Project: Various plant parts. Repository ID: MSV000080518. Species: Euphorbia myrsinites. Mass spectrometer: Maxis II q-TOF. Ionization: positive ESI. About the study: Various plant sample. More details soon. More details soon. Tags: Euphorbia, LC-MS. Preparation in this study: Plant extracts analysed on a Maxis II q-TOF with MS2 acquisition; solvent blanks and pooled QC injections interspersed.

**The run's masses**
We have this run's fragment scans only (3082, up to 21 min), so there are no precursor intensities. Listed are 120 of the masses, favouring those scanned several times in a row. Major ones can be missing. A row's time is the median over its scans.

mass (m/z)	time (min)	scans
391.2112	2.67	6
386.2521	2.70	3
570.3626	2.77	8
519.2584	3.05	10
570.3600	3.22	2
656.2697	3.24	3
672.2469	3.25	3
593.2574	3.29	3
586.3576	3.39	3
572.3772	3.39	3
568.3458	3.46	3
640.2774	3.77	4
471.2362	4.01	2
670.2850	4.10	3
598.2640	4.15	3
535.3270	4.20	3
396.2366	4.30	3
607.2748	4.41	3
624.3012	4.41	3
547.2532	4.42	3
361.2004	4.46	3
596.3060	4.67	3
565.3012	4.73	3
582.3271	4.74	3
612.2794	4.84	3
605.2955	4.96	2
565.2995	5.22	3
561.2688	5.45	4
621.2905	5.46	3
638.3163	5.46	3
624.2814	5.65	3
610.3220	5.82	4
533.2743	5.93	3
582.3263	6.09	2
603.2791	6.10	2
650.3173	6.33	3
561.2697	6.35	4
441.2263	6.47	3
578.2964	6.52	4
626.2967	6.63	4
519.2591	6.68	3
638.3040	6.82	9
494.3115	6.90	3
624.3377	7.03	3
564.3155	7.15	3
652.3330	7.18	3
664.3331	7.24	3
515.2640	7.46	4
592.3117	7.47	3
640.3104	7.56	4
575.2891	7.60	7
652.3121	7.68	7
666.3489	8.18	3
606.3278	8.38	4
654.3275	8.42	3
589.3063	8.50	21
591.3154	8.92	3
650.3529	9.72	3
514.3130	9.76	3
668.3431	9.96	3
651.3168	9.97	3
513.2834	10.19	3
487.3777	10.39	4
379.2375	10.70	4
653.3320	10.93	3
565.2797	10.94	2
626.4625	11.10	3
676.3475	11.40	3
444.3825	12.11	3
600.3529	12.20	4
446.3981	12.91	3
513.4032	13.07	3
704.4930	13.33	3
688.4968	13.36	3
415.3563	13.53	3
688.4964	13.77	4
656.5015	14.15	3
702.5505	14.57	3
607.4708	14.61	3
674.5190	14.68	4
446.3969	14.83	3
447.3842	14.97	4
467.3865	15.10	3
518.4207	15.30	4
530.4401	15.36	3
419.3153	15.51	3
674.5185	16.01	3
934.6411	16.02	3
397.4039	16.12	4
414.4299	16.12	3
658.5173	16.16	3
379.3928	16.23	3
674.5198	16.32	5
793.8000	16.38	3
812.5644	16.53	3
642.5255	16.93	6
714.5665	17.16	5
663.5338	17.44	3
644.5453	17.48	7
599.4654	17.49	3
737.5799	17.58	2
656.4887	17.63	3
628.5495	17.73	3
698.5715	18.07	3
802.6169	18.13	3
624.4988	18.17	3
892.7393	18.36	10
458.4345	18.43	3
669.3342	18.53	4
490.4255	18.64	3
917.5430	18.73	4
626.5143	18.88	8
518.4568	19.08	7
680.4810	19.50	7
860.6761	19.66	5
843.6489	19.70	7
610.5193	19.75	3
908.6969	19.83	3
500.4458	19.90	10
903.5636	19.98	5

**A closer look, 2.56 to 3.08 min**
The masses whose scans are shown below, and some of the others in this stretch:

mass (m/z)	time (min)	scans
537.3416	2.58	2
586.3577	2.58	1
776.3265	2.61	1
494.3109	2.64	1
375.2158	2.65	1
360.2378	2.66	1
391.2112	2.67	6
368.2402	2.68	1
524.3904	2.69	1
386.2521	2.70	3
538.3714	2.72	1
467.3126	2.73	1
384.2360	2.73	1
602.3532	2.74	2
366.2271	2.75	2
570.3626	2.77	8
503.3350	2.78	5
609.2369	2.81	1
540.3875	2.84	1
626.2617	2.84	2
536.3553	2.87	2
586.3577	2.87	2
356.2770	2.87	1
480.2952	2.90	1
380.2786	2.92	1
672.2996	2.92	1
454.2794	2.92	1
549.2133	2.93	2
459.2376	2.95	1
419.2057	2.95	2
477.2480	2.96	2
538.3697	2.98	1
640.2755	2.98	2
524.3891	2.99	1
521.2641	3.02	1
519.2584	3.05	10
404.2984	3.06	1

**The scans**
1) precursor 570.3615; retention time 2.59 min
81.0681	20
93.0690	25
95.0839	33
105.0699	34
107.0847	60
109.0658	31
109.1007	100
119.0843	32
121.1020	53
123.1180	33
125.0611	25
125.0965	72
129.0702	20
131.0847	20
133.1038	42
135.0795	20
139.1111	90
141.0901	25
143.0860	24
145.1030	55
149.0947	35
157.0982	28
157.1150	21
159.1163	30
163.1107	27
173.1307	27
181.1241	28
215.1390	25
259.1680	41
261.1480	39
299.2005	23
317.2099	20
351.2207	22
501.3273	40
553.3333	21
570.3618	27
Ion formula C30H52NO9+; adduct and structure open.
Peaks: 570.3618: C30H52NO9+ (precursor) | 553.3333: C30H49O9+ | 501.3273: C26H47NO8+• | 317.2099: C20H29O3+ | 299.2005: C20H27O2+ | 261.1480: C16H21O3+ | 259.1680: C17H23O2+ | 173.1307: C13H17+ | 163.1107: C11H15O+ | 159.1163: C12H15+ | 149.0947: C10H13O+ | 141.0901: C8H13O2+ | 139.1111: C9H15O+ | 135.0795: C9H11O+ | 131.0847: C10H11+ | 129.0702: C10H9+ | 119.0843: C9H11+ | 109.1007: C8H13+ | 107.0847: C8H11+ | 105.0699: C8H9+ | 93.0690: C7H9+

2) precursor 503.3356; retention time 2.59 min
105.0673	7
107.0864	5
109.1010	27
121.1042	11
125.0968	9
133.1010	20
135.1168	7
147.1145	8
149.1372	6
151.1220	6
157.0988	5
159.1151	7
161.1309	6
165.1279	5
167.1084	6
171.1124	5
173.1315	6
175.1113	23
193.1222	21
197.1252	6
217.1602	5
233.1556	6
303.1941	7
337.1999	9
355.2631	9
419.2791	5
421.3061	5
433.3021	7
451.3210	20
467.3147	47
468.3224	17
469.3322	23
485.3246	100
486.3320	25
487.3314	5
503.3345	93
Ion formula probably C30H47O6+.
Peaks: 503.3345: C30H47O6+ (precursor) | 486.3320: C30H46O5+• | 485.3246: C30H45O5+ | 468.3224: C30H44O4+• | 467.3147: C30H43O4+ | 421.3061: C29H41O2+ | 419.2791: C25H39O5+ | 355.2631: C24H35O2+ | 337.1999: C19H29O5+ | 303.1941: C19H27O3+ | 193.1222: C12H17O2+ | 175.1113: C12H15O+ | 173.1315: C13H17+ | 159.1151: C12H15+ | 135.1168: C10H15+ | 109.1010: C8H13+

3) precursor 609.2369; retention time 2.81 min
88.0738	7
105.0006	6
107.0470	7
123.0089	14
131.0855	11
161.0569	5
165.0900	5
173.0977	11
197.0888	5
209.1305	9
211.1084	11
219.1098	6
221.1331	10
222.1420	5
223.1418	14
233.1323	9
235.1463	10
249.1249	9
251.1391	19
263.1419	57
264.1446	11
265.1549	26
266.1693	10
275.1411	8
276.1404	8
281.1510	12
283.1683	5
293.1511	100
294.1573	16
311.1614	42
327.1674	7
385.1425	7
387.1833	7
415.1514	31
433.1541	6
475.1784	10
Ion C33H35F2N2O7+; neutral C33H34F2N2O7, RDBE 17; structure open.
Peaks: 276.1404: C13H20F2NO3+ | 266.1693: C16H22F2N+ | 249.1249: C18H17O+ | 235.1463: C18H19+ | 223.1418: C12H19N2O2+ | 211.1084: C7H16FN2O4+ | 209.1305: C16H17+ | 165.0900: C10H13O2+ | 123.0089: C3H4FO4+

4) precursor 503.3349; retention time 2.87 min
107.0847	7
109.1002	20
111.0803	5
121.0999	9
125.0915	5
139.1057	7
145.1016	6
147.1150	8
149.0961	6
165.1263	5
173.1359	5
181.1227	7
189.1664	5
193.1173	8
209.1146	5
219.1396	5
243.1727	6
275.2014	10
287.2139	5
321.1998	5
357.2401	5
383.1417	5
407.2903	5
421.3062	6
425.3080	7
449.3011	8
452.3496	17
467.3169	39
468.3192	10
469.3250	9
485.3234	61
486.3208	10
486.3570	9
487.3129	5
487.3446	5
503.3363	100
Ion formula probably C30H47O6+.

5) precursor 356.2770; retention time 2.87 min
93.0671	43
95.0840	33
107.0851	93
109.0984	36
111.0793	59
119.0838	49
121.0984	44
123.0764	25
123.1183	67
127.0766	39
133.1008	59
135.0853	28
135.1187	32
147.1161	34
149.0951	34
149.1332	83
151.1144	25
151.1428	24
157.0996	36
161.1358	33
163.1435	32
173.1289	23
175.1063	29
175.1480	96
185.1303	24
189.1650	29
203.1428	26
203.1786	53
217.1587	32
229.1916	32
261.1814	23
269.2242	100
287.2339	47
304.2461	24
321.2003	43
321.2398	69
Precursor loses H2O + NH3 to 321.2398. Low-mass fragments fit 147.1161 C11H15+, 107.0851 C8H11+. Ranked ion formulas (unconfirmed): C20H38NO4+, score 0.23.

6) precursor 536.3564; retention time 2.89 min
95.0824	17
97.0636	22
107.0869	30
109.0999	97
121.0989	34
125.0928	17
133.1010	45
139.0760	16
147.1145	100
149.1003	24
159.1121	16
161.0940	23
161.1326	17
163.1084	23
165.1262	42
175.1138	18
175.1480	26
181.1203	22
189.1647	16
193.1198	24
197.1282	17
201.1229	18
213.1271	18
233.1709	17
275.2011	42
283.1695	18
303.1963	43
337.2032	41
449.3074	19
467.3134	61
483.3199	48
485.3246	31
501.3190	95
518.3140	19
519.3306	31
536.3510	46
Ion formula probably C30H50NO7+.

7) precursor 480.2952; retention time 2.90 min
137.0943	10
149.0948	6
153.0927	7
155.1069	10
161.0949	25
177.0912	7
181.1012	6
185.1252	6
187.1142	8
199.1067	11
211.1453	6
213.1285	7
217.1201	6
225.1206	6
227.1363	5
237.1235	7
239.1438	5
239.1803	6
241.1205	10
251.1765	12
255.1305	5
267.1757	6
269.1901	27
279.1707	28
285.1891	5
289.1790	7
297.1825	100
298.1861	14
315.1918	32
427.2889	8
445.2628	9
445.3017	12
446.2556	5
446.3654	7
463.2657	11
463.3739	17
Ion C26H42NO7+, likely [M+NH4]+ of C26H38O7; structure open. Much of the strong signal is not assigned to this ion.

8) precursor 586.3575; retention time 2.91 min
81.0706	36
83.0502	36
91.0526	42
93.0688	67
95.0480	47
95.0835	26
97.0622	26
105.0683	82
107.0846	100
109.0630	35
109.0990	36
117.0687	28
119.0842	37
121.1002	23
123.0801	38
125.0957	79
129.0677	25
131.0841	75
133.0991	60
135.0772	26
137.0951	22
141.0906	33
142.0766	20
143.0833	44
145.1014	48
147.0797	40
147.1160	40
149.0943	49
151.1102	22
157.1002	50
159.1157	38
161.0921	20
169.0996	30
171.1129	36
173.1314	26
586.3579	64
Ion C30H52NO10+, likely [M+NH4]+ of C30H48O10; structure open.
Peaks: 586.3579: C30H52NO10+ (precursor) | 173.1314: C13H17+ | 169.0996: C13H13+ | 159.1157: C12H15+ | 157.1002: C12H13+ | 151.1102: C10H15O+ | 147.1160: C11H15+ | 147.0797: C10H11O+ | 145.1014: C11H13+ | 142.0766: C11H10+• | 141.0906: C8H13O2+ | 137.0951: C9H13O+ | 131.0841: C10H11+ | 125.0957: C8H13O+ | 123.0801: C8H11O+ | 119.0842: C9H11+ | 117.0687: C9H9+ | 107.0846: C8H11+ | 95.0480: C6H7O+ | 93.0688: C7H9+

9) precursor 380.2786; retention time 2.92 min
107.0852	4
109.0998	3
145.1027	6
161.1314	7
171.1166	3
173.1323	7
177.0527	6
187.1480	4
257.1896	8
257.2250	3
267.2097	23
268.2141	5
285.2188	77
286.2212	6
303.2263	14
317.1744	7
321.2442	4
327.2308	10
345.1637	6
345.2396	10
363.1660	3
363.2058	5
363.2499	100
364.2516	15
Ion C22H38NO4+, likely [M+NH4]+ of C22H34O4; structure open. Class: Prenol lipids.
Peaks: 363.2499: C22H35O4+ | 345.2396: C22H33O3+ | 327.2308: C22H31O2+ | 285.2188: C20H29O+ | 267.2097: C20H27+ | 187.1480: C14H19+ | 173.1323: C13H17+ | 107.0852: C8H11+

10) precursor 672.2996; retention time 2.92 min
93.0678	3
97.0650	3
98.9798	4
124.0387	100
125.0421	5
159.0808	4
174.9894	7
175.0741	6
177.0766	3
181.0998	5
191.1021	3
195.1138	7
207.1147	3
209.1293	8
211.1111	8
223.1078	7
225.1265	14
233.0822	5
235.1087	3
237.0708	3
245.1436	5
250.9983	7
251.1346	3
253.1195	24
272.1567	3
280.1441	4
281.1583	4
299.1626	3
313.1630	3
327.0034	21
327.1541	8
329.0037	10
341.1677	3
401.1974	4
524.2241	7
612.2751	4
Ion formula probably C35H46NO12+. This scan alone may not settle the call.
Peaks: 612.2751: C33H42NO10+ | 524.2241: C29H34NO8+ | 225.1265: C16H17O+ | 211.1111: C15H15O+ | 181.0998: C14H13+ | 175.0741: C11H11O2+

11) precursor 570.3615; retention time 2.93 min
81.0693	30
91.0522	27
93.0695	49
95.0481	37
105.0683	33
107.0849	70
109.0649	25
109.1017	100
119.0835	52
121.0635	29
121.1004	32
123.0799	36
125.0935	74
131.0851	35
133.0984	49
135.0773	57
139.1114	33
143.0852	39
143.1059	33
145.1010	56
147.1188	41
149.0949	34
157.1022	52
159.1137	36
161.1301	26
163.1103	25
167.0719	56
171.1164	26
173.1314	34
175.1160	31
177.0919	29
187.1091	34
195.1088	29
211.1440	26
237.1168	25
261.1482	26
Ion formula C30H52NO9+; adduct and structure open.
Peaks: 261.1482: C16H21O3+ | 173.1314: C13H17+ | 171.1164: C13H15+ | 167.0719: C12H9N+• | 163.1103: C11H15O+ | 149.0949: C10H13O+ | 145.1010: C11H13+ | 143.1059: C8H15O2+ | 143.0852: C11H11+ | 139.1114: C9H15O+ | 131.0851: C10H11+ | 123.0799: C8H11O+ | 121.0635: C8H9O+ | 109.0649: C7H9O+ | 107.0849: C8H11+ | 95.0481: C6H7O+ | 93.0695: C7H9+ | 81.0693: C6H9+

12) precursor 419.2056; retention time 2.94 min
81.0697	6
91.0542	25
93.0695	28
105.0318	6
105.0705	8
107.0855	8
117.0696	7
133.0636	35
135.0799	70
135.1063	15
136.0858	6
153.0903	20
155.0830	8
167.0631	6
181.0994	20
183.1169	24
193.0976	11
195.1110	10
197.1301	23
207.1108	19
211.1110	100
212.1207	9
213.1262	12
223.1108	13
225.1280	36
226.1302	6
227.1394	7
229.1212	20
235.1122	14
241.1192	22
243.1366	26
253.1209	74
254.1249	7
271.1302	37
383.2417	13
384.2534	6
Low-mass fragments fit 117.0696 C9H9+, 107.0855 C8H11+, 93.0695 C7H9+, 91.0542 C7H7+, 81.0697 C6H9+.

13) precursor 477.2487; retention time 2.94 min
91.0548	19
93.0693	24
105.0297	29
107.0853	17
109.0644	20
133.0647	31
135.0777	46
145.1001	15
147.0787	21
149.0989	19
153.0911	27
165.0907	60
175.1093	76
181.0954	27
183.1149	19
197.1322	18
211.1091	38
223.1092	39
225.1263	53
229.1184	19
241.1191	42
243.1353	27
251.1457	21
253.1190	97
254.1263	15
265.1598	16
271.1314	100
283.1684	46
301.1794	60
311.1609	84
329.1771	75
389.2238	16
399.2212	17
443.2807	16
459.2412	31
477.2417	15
Low-mass fragments fit 153.0911 C9H13O2+, 145.1001 C11H13+, 107.0853 C8H11+, 93.0693 C7H9+, 91.0548 C7H7+. Ranked ion formulas (unconfirmed): C27H33N4O4+, score 0.25.

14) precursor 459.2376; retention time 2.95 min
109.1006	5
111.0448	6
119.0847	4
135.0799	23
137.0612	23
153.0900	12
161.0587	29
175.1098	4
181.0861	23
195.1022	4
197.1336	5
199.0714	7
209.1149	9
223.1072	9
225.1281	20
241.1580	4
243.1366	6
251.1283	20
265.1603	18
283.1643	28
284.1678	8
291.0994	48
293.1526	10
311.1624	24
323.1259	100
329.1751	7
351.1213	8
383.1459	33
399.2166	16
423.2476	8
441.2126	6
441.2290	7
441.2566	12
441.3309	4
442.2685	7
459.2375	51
Precursor loses C2H4O2 to 399.2166.

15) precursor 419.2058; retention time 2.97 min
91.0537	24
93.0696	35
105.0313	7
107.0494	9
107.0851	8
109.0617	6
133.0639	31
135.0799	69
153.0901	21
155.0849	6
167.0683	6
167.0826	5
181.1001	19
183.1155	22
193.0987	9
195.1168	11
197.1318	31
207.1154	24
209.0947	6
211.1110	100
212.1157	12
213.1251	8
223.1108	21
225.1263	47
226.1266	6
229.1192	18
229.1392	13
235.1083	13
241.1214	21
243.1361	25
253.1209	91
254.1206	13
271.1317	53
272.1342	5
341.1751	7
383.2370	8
Low-mass fragments fit 155.0849 C12H11+, 107.0851 C8H11+, 107.0494 C7H7O+, 93.0696 C7H9+, 91.0537 C7H7+.

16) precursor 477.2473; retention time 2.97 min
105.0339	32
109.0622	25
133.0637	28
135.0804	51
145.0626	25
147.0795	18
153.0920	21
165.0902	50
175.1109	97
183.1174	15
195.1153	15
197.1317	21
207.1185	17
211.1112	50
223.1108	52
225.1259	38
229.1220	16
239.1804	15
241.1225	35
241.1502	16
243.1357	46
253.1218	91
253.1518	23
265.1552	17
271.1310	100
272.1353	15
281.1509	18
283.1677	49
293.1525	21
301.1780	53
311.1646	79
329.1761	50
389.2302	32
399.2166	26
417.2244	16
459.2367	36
Ion formula probably C26H37O8+. The call may need more than this one scan.
Peaks: 459.2367: C26H35O7+ | 417.2244: C24H33O6+ | 399.2166: C24H31O5+ | 389.2302: C23H33O5+ | 311.1646: C20H23O3+ | 301.1780: C19H25O3+ | 283.1677: C19H23O2+ | 281.1509: C19H21O2+ | 271.1310: C17H19O3+ | 253.1218: C17H17O2+ | 243.1357: C16H19O2+ | 241.1225: C16H17O2+ | 229.1220: C15H17O2+ | 225.1259: C16H17O+ | 223.1108: C16H15O+ | 211.1112: C15H15O+ | 197.1317: C15H17+ | 195.1153: C15H15+ | 175.1109: C12H15O+ | 165.0902: C10H13O2+ | 147.0795: C10H11O+ | 135.0804: C9H11O+ | 133.0637: C9H9O+ | 105.0339: C7H5O+

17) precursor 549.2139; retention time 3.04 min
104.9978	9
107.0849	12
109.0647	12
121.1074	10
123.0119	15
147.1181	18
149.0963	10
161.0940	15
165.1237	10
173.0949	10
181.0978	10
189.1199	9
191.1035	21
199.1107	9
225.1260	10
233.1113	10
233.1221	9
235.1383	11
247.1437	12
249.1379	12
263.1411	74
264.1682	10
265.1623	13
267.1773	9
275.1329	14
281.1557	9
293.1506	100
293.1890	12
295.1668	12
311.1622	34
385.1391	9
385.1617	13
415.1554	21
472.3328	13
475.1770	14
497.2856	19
Low-mass fragments fit 149.0963 C10H13O+, 109.0647 C7H9O+, 107.0849 C8H11+.

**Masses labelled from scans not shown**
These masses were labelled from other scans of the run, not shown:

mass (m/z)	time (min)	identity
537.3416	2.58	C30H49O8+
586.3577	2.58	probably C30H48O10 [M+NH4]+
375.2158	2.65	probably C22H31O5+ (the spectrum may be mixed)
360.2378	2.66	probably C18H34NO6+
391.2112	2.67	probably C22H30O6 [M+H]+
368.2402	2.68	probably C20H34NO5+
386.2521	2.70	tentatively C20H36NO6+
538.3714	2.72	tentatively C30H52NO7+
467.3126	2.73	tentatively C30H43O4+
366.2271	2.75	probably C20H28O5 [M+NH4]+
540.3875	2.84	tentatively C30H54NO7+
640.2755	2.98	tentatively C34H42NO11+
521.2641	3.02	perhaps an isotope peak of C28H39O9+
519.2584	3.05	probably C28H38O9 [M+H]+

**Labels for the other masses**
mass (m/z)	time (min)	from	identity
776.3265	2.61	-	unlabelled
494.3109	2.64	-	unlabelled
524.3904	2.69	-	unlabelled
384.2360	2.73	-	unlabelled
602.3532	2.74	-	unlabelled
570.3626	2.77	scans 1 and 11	C30H52NO9+
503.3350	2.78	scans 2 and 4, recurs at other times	tentatively C30H47O6+ (perhaps background, or a peak's tail)
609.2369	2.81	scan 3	C33H35F2N2O7+
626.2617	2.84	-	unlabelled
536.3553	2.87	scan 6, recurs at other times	tentatively C30H50NO7+ (perhaps background, or a peak's tail)
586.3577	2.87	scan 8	probably C30H48O10 [M+NH4]+
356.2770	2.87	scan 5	unlabelled
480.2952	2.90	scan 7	probably C26H38O7 [M+NH4]+ (the spectrum may be mixed)
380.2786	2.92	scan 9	probably C22H34O4 [M+NH4]+
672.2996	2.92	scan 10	tentatively C35H46NO12+
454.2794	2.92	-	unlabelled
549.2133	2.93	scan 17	unlabelled
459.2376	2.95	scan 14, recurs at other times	unlabelled (perhaps background, or a peak's tail)
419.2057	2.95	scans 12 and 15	unlabelled
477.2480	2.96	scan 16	tentatively C26H37O8+
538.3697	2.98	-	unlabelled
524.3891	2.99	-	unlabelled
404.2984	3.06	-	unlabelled